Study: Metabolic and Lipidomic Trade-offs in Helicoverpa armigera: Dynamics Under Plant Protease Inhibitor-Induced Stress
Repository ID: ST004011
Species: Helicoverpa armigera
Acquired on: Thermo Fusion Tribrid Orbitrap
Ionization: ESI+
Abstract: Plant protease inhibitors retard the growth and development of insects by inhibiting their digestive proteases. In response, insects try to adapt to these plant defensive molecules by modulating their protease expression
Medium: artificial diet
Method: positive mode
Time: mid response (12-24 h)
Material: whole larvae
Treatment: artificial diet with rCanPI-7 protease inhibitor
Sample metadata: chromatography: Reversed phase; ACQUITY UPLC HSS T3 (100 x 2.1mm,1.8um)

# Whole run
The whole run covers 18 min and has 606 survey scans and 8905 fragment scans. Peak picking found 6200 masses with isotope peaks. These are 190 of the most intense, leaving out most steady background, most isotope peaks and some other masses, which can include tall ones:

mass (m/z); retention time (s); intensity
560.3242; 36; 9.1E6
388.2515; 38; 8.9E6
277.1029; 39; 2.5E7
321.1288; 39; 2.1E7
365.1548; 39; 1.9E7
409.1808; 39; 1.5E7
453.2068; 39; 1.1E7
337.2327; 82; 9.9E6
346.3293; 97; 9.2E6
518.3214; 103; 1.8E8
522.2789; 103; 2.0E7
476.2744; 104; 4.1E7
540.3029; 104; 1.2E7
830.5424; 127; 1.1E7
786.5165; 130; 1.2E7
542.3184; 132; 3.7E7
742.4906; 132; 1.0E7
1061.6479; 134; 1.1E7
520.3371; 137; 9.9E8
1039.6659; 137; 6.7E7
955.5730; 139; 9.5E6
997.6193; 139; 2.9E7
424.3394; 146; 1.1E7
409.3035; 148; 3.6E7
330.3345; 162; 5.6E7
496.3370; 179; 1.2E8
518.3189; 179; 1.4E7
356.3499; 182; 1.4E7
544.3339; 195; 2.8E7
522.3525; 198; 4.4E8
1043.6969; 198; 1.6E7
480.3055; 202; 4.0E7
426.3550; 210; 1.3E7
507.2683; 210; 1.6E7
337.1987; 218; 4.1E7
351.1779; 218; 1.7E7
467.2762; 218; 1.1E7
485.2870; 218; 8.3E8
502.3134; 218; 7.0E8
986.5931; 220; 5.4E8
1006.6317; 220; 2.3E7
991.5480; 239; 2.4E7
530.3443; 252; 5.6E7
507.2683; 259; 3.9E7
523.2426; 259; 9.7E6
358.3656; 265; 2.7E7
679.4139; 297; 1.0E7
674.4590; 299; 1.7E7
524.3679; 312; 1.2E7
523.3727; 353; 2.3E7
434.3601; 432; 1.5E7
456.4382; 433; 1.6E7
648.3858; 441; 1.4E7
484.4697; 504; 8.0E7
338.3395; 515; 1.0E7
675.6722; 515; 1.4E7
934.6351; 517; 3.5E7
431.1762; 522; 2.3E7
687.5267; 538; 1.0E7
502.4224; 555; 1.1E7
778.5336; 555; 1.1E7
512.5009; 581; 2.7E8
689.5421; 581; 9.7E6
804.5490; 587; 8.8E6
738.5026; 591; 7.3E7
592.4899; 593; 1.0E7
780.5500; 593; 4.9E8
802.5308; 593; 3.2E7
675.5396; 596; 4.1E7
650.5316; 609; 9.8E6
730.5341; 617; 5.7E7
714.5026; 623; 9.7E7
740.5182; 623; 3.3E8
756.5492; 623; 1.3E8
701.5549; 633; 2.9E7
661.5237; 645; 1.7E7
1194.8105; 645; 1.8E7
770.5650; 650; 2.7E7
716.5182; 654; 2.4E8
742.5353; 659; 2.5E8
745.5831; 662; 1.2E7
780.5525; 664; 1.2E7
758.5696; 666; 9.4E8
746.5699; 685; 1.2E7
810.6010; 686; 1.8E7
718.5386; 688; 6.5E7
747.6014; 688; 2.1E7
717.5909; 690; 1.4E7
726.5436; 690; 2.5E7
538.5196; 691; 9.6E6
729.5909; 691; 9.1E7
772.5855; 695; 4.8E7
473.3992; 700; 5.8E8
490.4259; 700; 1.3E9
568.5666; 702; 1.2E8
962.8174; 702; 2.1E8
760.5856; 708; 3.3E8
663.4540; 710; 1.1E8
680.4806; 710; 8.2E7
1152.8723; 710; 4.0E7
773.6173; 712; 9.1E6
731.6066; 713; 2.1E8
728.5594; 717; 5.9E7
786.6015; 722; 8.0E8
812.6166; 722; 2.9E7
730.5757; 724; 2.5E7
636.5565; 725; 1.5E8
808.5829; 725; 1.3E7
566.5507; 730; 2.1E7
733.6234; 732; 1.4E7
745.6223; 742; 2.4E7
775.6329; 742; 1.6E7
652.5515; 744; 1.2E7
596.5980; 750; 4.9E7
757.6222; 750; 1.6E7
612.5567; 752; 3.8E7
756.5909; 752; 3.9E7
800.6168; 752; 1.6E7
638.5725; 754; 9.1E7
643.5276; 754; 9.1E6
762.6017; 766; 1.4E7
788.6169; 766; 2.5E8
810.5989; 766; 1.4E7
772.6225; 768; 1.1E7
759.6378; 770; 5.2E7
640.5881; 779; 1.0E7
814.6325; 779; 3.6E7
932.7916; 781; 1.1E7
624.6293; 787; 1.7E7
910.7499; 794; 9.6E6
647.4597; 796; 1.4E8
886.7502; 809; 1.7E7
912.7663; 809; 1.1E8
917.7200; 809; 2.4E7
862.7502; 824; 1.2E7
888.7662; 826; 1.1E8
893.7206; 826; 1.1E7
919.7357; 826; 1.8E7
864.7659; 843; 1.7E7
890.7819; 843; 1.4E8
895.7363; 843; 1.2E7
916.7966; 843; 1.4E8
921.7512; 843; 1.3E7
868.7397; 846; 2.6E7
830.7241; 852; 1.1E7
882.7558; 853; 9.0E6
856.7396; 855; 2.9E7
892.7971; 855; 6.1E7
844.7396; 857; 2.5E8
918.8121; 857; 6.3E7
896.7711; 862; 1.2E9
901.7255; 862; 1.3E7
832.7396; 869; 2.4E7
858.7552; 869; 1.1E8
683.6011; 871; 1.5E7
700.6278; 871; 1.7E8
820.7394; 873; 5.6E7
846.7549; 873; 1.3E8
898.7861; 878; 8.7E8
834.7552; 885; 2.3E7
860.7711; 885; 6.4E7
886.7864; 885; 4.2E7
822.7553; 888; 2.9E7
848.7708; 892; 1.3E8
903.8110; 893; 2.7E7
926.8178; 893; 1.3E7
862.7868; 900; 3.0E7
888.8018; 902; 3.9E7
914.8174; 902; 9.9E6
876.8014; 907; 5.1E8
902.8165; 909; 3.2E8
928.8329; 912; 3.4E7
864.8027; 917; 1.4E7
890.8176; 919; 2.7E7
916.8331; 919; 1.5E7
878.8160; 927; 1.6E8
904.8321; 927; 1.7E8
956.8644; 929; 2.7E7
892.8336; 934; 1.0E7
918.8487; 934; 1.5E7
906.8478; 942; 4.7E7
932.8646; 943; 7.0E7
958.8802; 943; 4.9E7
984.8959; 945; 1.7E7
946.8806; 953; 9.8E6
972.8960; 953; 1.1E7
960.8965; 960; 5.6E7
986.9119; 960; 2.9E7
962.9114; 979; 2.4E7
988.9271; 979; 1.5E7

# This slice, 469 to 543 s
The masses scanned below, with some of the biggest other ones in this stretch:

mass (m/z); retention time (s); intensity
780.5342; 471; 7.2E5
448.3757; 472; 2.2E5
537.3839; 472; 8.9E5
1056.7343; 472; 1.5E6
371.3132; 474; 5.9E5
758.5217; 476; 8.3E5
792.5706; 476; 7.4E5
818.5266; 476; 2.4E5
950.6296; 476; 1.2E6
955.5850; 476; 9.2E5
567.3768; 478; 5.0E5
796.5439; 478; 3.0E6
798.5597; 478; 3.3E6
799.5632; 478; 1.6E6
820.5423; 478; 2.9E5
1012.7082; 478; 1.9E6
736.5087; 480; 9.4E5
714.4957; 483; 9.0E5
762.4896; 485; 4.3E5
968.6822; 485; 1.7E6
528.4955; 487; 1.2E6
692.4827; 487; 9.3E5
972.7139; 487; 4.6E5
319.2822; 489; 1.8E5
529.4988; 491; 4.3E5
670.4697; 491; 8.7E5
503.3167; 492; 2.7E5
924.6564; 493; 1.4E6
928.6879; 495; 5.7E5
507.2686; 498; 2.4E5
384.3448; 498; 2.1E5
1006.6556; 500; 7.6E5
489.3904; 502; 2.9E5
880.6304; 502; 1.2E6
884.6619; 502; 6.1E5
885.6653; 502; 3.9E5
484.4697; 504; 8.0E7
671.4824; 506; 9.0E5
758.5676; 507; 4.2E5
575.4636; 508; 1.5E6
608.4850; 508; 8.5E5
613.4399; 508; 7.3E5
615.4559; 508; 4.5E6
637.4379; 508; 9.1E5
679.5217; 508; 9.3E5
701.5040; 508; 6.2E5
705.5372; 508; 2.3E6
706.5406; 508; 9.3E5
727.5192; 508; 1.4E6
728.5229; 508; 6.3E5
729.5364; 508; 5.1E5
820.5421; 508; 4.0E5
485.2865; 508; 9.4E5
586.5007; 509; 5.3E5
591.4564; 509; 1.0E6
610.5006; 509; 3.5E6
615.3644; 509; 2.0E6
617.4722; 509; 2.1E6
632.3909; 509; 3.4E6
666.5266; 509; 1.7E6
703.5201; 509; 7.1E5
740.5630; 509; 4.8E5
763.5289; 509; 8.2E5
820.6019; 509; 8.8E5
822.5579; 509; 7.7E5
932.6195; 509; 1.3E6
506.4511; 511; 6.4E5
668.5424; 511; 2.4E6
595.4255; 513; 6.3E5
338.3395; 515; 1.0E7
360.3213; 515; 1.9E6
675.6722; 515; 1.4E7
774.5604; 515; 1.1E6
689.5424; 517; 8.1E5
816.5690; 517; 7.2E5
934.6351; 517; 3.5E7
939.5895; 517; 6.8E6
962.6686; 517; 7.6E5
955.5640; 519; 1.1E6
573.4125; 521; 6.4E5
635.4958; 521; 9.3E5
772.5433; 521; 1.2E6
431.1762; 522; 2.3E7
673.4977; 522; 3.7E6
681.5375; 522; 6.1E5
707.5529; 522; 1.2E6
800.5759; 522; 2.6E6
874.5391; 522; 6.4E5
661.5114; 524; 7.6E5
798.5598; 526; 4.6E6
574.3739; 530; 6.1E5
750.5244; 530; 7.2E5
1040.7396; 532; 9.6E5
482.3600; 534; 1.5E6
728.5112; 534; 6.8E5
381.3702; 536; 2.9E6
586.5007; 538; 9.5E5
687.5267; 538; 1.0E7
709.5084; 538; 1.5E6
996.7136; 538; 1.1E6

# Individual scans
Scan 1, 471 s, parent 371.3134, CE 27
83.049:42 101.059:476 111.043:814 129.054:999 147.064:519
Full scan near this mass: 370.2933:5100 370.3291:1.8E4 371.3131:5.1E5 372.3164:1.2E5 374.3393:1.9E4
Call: C22H42O4, seen as [M+H]+. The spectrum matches Di(2-ethylhexyl) adipate, C(CCCC(=O)OCC(CC)CCCC)C(=O)OCC(CC)CCCC (MSI level 2). A positional isomer or stereoisomer could give the same spectrum.
Peak formulas, by exact mass:
83.049 C5H7O+
101.059 C5H9O2+
111.043 C6H7O2+
129.054 C6H9O3+
147.064 C6H11O4+

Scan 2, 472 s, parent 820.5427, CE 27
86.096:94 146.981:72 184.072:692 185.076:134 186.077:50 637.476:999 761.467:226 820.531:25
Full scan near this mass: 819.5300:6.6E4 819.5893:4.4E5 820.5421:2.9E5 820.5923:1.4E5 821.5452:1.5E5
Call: Losses from the precursor: C3H9N to 761.467. Small ions: 86.096 C5H12N+. No confident formula. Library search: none.

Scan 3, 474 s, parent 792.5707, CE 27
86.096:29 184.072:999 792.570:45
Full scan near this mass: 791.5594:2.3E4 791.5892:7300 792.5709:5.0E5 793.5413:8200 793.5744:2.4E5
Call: A weak lead: PC 34:2;O2, C42H80NO10P, [M+H]+. What was isolated is the M+2 isotope of that ion.

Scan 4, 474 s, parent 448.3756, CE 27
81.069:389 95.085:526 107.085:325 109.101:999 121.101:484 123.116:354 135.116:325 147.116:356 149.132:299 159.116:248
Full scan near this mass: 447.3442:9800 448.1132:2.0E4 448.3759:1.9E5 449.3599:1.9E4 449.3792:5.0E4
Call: C28H50NO3+; most likely C28H46O3 as [M+NH4]+. No structure assigned.
Peak formulas, by exact mass:
81.069 C6H9+
95.085 C7H11+
107.085 C8H11+
109.101 C8H13+
121.101 C9H13+
123.116 C9H15+
135.116 C10H15+
147.116 C11H15+
149.132 C11H17+
159.116 C12H15+

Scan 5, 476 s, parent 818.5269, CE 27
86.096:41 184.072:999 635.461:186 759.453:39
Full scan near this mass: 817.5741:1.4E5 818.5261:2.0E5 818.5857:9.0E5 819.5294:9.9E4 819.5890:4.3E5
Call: Lipid PC 38:8;O (C46H76NO9P, [M+H]+); chains and positions are not fixed.
Peak formulas, by exact mass:
86.096 C5H12N+
184.072 C5H15NO4P+

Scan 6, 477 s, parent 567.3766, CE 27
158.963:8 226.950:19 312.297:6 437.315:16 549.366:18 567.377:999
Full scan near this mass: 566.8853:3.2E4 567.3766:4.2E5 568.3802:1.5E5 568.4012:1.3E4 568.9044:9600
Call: C29H56N2NaO5S+; most likely C29H56N2O5S as [M+Na]+. No structure assigned. This ion alone may not settle the call.
Peak formulas, by exact mass:
549.366 C29H54N2NaO4S+ (loss of H2O)
567.377 C29H56N2NaO5S+ (precursor)

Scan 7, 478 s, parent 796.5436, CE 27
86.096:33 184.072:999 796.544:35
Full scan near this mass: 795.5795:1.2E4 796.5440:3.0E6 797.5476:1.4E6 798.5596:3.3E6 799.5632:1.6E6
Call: C44H79NO9P+; most likely C44H78NO9P as [M+H]+. No structure assigned. Class: Glycerophospholipids.
Peak formulas, by exact mass:
184.072 C5H15NO4P+
796.544 C44H79NO9P+ (precursor)

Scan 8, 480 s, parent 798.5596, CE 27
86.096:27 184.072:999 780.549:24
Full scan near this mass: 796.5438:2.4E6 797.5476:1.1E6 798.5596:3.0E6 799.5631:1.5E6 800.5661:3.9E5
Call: Lipid PC 36:4;O (C44H80NO9P, [M+H]+); chains and positions are not fixed.
Peak formulas, by exact mass:
184.072 C5H15NO4P+

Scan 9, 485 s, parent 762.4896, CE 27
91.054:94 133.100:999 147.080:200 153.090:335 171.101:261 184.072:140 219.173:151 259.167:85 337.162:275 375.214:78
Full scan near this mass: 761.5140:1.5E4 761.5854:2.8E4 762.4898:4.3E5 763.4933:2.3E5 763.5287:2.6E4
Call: Small ions: 133.100 C10H13+, 91.054 C7H7+. No confident formula. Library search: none.

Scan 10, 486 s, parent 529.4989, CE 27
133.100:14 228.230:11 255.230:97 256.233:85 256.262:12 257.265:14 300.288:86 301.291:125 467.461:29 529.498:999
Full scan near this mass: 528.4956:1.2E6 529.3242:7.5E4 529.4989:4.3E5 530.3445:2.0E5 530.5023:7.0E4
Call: Tentative composition C32H66NO4+. What was isolated is the M+1 isotope of that ion.

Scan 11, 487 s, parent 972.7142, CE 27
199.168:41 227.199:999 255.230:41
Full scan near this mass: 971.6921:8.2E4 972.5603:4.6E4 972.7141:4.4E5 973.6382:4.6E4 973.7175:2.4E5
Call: C50H102NO16+; most likely C50H98O16 as [M+NH4]+. No structure assigned.
Peak formulas, by exact mass:
199.168 C12H23O2+
227.199 C14H27O2+
255.230 C16H31O2+

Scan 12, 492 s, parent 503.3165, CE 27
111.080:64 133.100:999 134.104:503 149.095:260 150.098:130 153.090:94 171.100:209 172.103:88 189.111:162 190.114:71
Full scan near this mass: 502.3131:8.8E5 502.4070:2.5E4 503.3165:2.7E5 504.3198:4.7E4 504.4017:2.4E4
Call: [M+NH4]+ of C29H40O6, probably CCCc1ccc(C2OC(C(O)CO)C3OC(c4ccc(CCC)cc4)OC(CCC)C3O2)cc1. Class: Benzene and substituted derivatives. What was isolated is the M+1 isotope of that ion.

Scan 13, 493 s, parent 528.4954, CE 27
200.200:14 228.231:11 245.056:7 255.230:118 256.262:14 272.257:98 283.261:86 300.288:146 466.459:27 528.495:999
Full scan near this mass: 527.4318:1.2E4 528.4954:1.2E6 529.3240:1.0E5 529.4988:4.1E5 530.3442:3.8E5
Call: Tentative composition C32H66NO4+.
Peak formulas, by exact mass:
200.200 C12H26NO+
228.231 C14H30NO+
255.230 C16H31O2+
256.262 C16H34NO+
272.257 C16H34NO2+
283.261 C18H35O2+
300.288 C18H38NO2+
466.459 C30H60NO2+ (loss of C2H6O2)
528.495 C32H66NO4+ (precursor)
Chance of each structure for C32H65NO4 [M+H]+:
CCCCCCCCCCCCCCCC(=O)OCCN(CCCCCCCCCC)CCOCCO (in silico), p=10%
other, p=90%

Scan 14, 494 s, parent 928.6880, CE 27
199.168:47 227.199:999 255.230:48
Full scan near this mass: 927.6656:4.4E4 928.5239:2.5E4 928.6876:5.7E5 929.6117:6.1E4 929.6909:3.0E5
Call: Tentatively CCCCCCCCCCCC(=O)OCCOCCOCCOCCOCCOCCOCCOCCOCCOCCOCCOCCOC(=O)CCCCCCCCCCC or a related isomer (C48H94O15, [M+NH4]+). Class: Glycerolipids.
Peak formulas, by exact mass:
199.168 C12H23O2+
227.199 C14H27O2+
255.230 C16H31O2+

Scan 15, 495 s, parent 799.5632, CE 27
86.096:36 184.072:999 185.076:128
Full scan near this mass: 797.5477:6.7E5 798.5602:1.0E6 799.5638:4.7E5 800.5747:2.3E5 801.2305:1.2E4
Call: A weak lead: PC 36:4;O, C44H80NO9P, [M+H]+. What was isolated is the M+1 isotope of that ion.

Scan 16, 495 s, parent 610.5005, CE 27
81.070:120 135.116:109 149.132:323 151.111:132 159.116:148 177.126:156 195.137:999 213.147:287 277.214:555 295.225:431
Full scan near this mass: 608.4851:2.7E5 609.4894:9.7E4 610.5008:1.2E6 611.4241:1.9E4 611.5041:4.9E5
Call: C36H68NO6+; most likely C36H64O6 as [M+NH4]+. No structure assigned.
Peak formulas, by exact mass:
81.070 C6H9+
135.116 C10H15+
149.132 C11H17+
151.111 C10H15O+
159.116 C12H15+
177.126 C12H17O+
195.137 C12H19O2+
213.147 C12H21O3+
277.214 C18H29O2+
295.225 C18H31O3+

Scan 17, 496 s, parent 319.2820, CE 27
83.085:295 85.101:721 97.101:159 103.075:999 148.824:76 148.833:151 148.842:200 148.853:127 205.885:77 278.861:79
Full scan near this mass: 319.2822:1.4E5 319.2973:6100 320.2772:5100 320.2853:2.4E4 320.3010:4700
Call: Tentative composition C18H39O4+. The call may need more than this one scan.
Peak formulas, by exact mass:
83.085 C6H11+
85.101 C6H13+
97.101 C7H13+
103.075 C5H11O2+
Chance of each structure for C18H38O4 [M+H]+:
Triethylene Glycol Monododecyl Ether, CCCCCCCCCCCCOCCOCCOCCO, p=31%
other, p=69%

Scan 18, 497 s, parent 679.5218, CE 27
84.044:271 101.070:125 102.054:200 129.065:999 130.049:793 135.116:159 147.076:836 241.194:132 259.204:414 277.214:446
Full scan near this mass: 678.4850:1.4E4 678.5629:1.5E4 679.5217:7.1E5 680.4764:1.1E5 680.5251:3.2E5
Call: Small ions: 135.116 C10H15+, 130.049 C5H8NO3+, 102.054 C4H8NO2+, 101.070 C4H9N2O+, 84.044 C4H6NO+. Commonly read as 84.044 (glutamate or glutamine fragment), though other structures fit. No confident formula. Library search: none.

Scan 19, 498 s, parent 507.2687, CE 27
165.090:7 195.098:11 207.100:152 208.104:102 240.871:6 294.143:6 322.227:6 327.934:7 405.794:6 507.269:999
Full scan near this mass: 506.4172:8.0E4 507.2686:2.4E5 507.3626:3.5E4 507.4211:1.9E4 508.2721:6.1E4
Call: [M+Na]+ of C29H40O6, probably CCCc1ccc(C2OC(C(O)CO)C3OC(c4ccc(CCC)cc4)OC(CCC)C3O2)cc1. This ion alone may not settle the call.
Peak formulas, by exact mass:
165.090 C10H13O2+
195.098 C9H16NaO3+
207.100 C12H15O3+
507.269 C29H40NaO6+ (precursor)

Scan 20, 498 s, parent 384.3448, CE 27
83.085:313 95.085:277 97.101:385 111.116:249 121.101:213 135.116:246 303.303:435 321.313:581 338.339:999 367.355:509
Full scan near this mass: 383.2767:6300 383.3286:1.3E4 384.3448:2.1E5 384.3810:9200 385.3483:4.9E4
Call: Tentative composition C23H46NO3+.
Peak formulas, by exact mass:
83.085 C6H11+
95.085 C7H11+
97.101 C7H13+
111.116 C8H15+
121.101 C9H13+
135.116 C10H15+
303.303 C22H39+
321.313 C22H41O+ (loss of CH5NO2)
338.339 C22H44NO+ (loss of CH2O2)

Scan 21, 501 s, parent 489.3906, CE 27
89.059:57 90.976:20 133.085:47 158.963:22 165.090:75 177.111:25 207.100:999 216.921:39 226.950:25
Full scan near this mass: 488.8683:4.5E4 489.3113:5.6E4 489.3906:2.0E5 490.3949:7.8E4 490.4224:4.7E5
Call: Ion formula C31H53O4+; adduct and structure open.
Peak formulas, by exact mass:
165.090 C10H13O2+
207.100 C12H15O3+

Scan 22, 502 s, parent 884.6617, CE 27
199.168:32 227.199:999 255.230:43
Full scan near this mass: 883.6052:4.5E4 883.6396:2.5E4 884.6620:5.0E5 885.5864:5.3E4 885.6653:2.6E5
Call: C46H94NO14+; most likely C46H90O14 as [M+NH4]+. No structure assigned.
Peak formulas, by exact mass:
227.199 C14H27O2+
255.230 C16H31O2+

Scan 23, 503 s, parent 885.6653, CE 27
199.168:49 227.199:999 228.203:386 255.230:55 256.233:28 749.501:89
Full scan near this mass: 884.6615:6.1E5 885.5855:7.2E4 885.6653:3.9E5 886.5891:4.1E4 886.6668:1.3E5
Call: Tentatively CCCCCCCCCCCCCCCC(=O)OCCOCCOCCOCCOCCOCCOCCOCCOCCOCCOCCOC(=O)CCCCCCC or a related isomer (C46H90O14, [M+NH4]+). What was isolated is the M+1 isotope of that ion.

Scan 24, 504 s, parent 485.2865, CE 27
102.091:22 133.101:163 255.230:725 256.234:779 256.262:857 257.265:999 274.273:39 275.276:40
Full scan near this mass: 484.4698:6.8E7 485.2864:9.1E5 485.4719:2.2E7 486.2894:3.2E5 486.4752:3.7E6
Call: Ion formula C29H41O6+; adduct and structure open. This scan alone may not settle the call. The spectrum may be mixed.

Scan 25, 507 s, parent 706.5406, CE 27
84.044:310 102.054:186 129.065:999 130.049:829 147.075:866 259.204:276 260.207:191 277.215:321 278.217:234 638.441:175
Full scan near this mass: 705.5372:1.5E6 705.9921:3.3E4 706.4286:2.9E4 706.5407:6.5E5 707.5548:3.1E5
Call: Small ions: 130.049 C5H8NO3+, 102.054 C4H8NO2+, 84.044 C4H6NO+. Commonly read as 84.044 (glutamate or glutamine fragment), though other structures fit. No confident formula. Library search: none.

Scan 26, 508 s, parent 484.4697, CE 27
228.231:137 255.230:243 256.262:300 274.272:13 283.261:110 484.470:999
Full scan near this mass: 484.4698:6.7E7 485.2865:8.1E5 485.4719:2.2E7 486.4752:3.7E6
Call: Tentative composition C30H62NO3+.
Peak formulas, by exact mass:
228.231 C14H30NO+
255.230 C16H31O2+
256.262 C16H34NO+
274.272 C16H36NO2+
283.261 C18H35O2+
484.470 C30H62NO3+ (precursor)

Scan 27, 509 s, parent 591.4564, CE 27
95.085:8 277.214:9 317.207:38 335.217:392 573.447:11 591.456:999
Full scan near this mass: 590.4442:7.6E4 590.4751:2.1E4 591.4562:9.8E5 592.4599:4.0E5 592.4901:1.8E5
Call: Ion formula C34H64NaO6+; adduct and structure open. This scan alone may not settle the call.
Peak formulas, by exact mass:
317.207 C18H30NaO3+
335.217 C18H32NaO4+
591.456 C34H64NaO6+ (precursor)

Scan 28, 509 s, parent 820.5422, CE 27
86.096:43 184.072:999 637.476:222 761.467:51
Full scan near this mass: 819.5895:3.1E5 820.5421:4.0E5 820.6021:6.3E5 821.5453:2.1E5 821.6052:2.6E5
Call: Likely the lipid PC 38:7;O (C46H78NO9P, [M+H]+). The spectrum may be mixed.
Peak formulas, by exact mass:
86.096 C5H12N+
184.072 C5H15NO4P+
761.467 C43H70O9P+ (loss of C3H9N)

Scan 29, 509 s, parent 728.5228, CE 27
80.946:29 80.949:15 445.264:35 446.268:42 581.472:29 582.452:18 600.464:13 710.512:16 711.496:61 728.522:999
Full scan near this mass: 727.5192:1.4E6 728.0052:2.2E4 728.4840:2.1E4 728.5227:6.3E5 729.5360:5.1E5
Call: Losses from the precursor: NH3 to 711.496, H2O to 710.512. No confident formula. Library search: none.

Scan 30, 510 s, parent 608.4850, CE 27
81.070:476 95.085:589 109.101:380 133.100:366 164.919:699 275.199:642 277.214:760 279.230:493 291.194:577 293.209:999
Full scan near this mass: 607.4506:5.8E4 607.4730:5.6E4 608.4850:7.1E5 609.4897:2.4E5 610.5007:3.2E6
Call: Ion formula C34H67NNaO6+; adduct and structure open. This ion alone may not settle the call.
Peak formulas, by exact mass:
81.070 C6H9+
95.085 C7H11+
109.101 C8H13+
133.100 C10H13+

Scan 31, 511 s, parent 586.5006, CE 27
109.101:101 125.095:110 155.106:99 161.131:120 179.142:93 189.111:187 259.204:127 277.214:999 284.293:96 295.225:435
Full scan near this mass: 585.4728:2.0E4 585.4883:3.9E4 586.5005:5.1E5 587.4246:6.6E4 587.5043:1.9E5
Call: Appears at about the same time as scan 27, and the two masses fit one molecule, C34H64O6, as [M+Na]+ there and [M+NH4]+ here. That would make the ion C34H68NO6+.
Peak formulas, by exact mass:
109.101 C8H13+
125.095 C8H13O+
155.106 C9H15O2+
161.131 C12H17+
179.142 C12H19O+
189.111 C9H17O4+
259.204 C18H27O+
277.214 C18H29O2+
284.293 C18H38NO+
295.225 C18H31O3+

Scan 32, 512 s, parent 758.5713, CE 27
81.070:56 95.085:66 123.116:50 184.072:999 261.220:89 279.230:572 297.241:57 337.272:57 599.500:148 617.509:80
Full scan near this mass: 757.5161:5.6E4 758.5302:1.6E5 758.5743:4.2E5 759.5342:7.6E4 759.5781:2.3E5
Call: Fragments are those of a phosphatidylcholine. Mass fits PC 34:2, C42H80NO8P, as [M+H]+.
Peak formulas, by exact mass:
81.070 C6H9+
95.085 C7H11+
123.116 C9H15+
184.072 C5H15NO4P+
261.220 C18H29O+
279.230 C18H31O2+
297.241 C18H33O3+
337.272 C21H37O3+
599.500 C39H67O4+
617.509 C39H69O5+

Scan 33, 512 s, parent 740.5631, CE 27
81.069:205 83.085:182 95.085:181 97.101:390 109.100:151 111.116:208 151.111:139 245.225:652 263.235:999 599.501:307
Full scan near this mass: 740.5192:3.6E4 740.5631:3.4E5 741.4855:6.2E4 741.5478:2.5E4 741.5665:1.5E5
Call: Small ions: 111.116 C8H15+, 109.100 C8H13+, 97.101 C7H13+, 95.085 C7H11+, 83.085 C6H11+, 81.069 C6H9+. Ranked ion formulas (unconfirmed): C42H79NO7P+, score 0.20; C42H78NO9+, score 0.15. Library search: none.

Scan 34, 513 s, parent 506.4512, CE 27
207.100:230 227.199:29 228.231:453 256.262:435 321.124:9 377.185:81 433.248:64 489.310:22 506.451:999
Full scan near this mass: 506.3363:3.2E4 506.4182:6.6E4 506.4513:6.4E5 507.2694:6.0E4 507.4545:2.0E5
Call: Tentative composition C30H61NNaO3+. This ion alone may not settle the call.
Peak formulas, by exact mass:
227.199 C14H27O2+
228.231 C14H30NO+
256.262 C16H34NO+
506.451 C30H61NNaO3+ (precursor)

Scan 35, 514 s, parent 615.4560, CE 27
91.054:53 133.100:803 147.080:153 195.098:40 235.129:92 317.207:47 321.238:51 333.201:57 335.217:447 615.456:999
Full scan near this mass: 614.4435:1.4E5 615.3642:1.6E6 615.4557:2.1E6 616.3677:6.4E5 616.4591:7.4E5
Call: This mass peaks at the same time as that of scan 16, and the two masses fit one molecule, C36H64O6, as [M+NH4]+ there and [M+Na]+ here. That would make the ion C36H64NaO6+.
Peak formulas, by exact mass:
91.054 C7H7+
133.100 C10H13+
147.080 C10H11O+
195.098 C9H16NaO3+
235.129 C12H20NaO3+
615.456 C36H64NaO6+ (precursor)
Chance of each structure for C36H64O6 [M+Na]+:
CCCCCCCCC=CCCCCCCC(OC(=O)CCCCCCCC=CCCCCCCCC(=O)O)C(=O)O, p=7%
12-(12-hydroxy-2-oxooctadec-9-enoyl)oxyoctadec-9-enoic acid, CCCCCCC(O)CC=CCCCCCCC(=O)C(=O)OC(CC=CCCCCCCCC(=O)O)CCCCCC, p=4%
other, p=89%

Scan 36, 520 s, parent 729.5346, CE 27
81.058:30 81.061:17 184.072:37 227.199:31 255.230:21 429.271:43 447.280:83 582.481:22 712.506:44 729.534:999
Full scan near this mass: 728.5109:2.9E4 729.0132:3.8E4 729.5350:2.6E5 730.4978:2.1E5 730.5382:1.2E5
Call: Losses from the precursor: NH3 to 712.506. No confident formula. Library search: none.

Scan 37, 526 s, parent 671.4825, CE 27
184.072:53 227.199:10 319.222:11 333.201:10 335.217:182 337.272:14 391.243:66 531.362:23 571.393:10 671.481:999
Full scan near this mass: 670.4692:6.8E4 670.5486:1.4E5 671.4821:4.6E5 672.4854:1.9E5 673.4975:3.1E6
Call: Tentative composition C39H68NaO7+.
Peak formulas, by exact mass:
227.199 C14H27O2+
319.222 C18H32NaO3+
333.201 C18H30NaO4+
571.393 C33H56NaO6+
671.481 C39H68NaO7+ (precursor)

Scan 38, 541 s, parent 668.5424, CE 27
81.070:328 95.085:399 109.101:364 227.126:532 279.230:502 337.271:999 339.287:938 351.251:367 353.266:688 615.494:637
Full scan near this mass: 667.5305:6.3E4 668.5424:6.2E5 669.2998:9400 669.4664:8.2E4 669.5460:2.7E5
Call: Tentative composition C39H74NO7+.
Peak formulas, by exact mass:
81.070 C6H9+
95.085 C7H11+
109.101 C8H13+
227.126 C12H19O4+
279.230 C18H31O2+
337.271 C21H37O3+
339.287 C21H39O3+
351.251 C21H35O4+
353.266 C21H37O4+
615.494 C39H67O5+ (loss of 2 H2O + NH3)

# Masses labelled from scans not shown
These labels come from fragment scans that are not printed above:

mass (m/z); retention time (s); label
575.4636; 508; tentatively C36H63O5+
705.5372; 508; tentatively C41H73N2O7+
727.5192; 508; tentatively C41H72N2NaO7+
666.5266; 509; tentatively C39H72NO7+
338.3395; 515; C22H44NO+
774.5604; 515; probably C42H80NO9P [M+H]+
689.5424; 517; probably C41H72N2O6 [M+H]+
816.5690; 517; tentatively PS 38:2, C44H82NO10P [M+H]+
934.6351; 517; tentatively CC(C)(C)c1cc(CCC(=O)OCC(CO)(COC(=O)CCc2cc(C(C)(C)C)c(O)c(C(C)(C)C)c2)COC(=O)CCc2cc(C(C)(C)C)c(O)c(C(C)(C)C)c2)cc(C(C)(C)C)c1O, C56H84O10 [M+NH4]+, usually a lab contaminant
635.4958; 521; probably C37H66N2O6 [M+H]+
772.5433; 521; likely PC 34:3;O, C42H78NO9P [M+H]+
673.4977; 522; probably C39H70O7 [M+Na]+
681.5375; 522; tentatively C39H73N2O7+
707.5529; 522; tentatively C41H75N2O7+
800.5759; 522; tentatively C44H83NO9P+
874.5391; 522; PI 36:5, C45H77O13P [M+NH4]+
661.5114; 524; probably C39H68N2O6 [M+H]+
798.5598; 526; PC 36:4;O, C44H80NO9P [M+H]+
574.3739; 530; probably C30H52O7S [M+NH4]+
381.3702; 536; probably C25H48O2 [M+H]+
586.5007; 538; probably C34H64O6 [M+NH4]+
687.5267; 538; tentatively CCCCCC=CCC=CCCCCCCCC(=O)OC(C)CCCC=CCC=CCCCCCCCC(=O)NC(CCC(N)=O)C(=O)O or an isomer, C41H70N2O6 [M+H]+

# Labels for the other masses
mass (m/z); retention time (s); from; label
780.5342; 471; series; probably a PEG-type polymer or detergent, in a series 44.026 Da apart in neutral mass
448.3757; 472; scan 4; probably C28H46O3 [M+NH4]+
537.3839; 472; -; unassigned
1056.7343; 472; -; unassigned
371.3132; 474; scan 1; putatively Di(2-ethylhexyl) adipate, C22H42O4 [M+H]+, usually a lab contaminant
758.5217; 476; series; probably a PEG-type polymer or detergent, in a series 44.026 Da apart in neutral mass
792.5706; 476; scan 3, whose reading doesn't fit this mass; unassigned
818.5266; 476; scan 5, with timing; PC 38:8;O, C46H76NO9P [M+H]+, though it may just be [M+Na]+ of the molecule that gives 796.5439 (C44H78NO9P)
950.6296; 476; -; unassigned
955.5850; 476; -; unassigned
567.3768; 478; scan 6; probably C29H56N2O5S [M+Na]+
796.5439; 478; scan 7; probably C44H78NO9P [M+H]+
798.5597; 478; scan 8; PC 36:4;O, C44H80NO9P [M+H]+
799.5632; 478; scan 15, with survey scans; probably an isotope peak of 798.5597
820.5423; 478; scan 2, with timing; probably [M+Na]+ of the molecule that gives 798.5597 (PC 36:4;O)
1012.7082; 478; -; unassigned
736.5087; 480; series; probably a PEG-type polymer or detergent, in a series 44.026 Da apart in neutral mass
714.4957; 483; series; probably a PEG-type polymer or detergent, in a series 44.026 Da apart in neutral mass
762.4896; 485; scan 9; unassigned
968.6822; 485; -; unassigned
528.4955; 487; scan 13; tentatively C32H66NO4+
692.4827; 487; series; probably a PEG-type polymer or detergent, in a series 44.026 Da apart in neutral mass
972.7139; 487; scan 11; probably C50H98O16 [M+NH4]+
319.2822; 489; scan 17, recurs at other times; tentatively C18H39O4+ (perhaps background, or a peak's tail)
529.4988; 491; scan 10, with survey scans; probably an isotope peak of 528.4955
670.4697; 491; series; probably a PEG-type polymer or detergent, in a series 44.026 Da apart in neutral mass
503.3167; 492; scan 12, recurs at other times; perhaps an isotope peak of C29H44NO6+ (perhaps background, or a peak's tail)
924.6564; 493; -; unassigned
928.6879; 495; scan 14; tentatively CCCCCCCCCCCC(=O)OCCOCCOCCOCCOCCOCCOCCOCCOCCOCCOCCOCCOC(=O)CCCCCCCCCCC or an isomer, C48H94O15 [M+NH4]+, usually a lab contaminant
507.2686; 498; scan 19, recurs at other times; likely CCCc1ccc(C2OC(C(O)CO)C3OC(c4ccc(CCC)cc4)OC(CCC)C3O2)cc1, C29H40O6 [M+Na]+ (perhaps background, or a peak's tail)
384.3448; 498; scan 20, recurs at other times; tentatively C23H46NO3+ (perhaps background, or a peak's tail)
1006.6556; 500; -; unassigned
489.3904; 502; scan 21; C31H53O4+
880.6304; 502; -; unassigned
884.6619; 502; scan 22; probably C46H90O14 [M+NH4]+
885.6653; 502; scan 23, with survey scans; probably an isotope peak of 884.6619
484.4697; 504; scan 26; tentatively C30H62NO3+
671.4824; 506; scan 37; tentatively C39H68NaO7+
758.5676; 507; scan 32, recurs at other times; PC 34:2, C42H80NO8P [M+H]+ (perhaps background, or a peak's tail)
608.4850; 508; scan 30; probably C34H67NNaO6+
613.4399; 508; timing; probably [M+2Na-H]+ of the molecule that gives 586.5007 (C34H64O6)
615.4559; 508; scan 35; probably C36H64O6 [M+Na]+
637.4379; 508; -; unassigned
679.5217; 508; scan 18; unassigned
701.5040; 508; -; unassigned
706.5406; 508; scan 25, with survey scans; probably an isotope peak of 705.5372
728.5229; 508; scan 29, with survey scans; probably an isotope peak of 727.5192
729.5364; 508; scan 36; unassigned
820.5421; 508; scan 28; likely PC 38:7;O, C46H78NO9P [M+H]+ (the spectrum may be mixed)
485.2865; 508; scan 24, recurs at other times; probably C29H41O6+ (the spectrum may be mixed) (perhaps background, or a peak's tail)
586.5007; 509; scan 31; probably C34H64O6 [M+NH4]+
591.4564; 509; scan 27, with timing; probably [M+Na]+ of the molecule that gives 586.5007 (C34H64O6)
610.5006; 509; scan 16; probably C36H64O6 [M+NH4]+
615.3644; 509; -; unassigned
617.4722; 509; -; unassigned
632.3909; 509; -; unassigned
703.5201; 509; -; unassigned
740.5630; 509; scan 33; unassigned
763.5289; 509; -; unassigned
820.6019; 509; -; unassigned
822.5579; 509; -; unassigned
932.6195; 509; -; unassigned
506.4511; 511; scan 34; tentatively C30H61NNaO3+
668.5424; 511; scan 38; tentatively C39H74NO7+
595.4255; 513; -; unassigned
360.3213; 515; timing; probably [M+Na]+ of the molecule that gives 338.3395 (C22H43NO)
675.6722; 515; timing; probably [2M+H]+ of the molecule that gives 338.3395 (C22H43NO)
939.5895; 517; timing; probably [M+Na]+ of the molecule that gives 934.6351 (C56H84O10), usually a lab contaminant
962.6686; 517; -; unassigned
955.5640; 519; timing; probably [M+K]+ of the molecule that gives 934.6351 (C56H84O10), usually a lab contaminant
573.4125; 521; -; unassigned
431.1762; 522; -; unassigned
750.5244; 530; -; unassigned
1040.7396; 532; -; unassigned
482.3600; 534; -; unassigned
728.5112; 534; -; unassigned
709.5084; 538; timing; probably [M+Na]+ of the molecule that gives 687.5267 (C41H70N2O6)
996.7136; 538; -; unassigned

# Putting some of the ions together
- At 478 s, 2 masses probably come from one molecule, PC 36:4;O (C44H80NO9P): 798.5597 [M+H]+ and 820.5423 [M+Na]+.
- At 509 s, 3 masses probably come from one molecule, C34H64O6: 586.5007 [M+NH4]+, 591.4564 [M+Na]+ and 613.4399 [M+2Na-H]+.
- At 515 s, 3 masses probably come from one molecule, C22H43NO: 338.3395 [M+H]+, 360.3213 [M+Na]+ and 675.6722 [2M+H]+.
- At 517 s, 3 masses probably come from one molecule, tentatively CC(C)(C)c1cc(CCC(=O)OCC(CO)(COC(=O)CCc2cc(C(C)(C)C)c(O)c(C(C)(C)C)c2)COC(=O)CCc2cc(C(C)(C)C)c(O)c(C(C)(C)C)c2)cc(C(C)(C)C)c1O (C56H84O10), usually a lab contaminant: 934.6351 [M+NH4]+, 939.5895 [M+Na]+ and 955.5640 [M+K]+.
- At 538 s, 2 masses probably come from one molecule, tentatively CCCCCC=CCC=CCCCCCCCC(=O)OC(C)CCCC=CCC=CCCCCCCCC(=O)NC(CCC(N)=O)C(=O)O or an isomer (C41H70N2O6): 687.5267 [M+H]+ and 709.5084 [M+Na]+.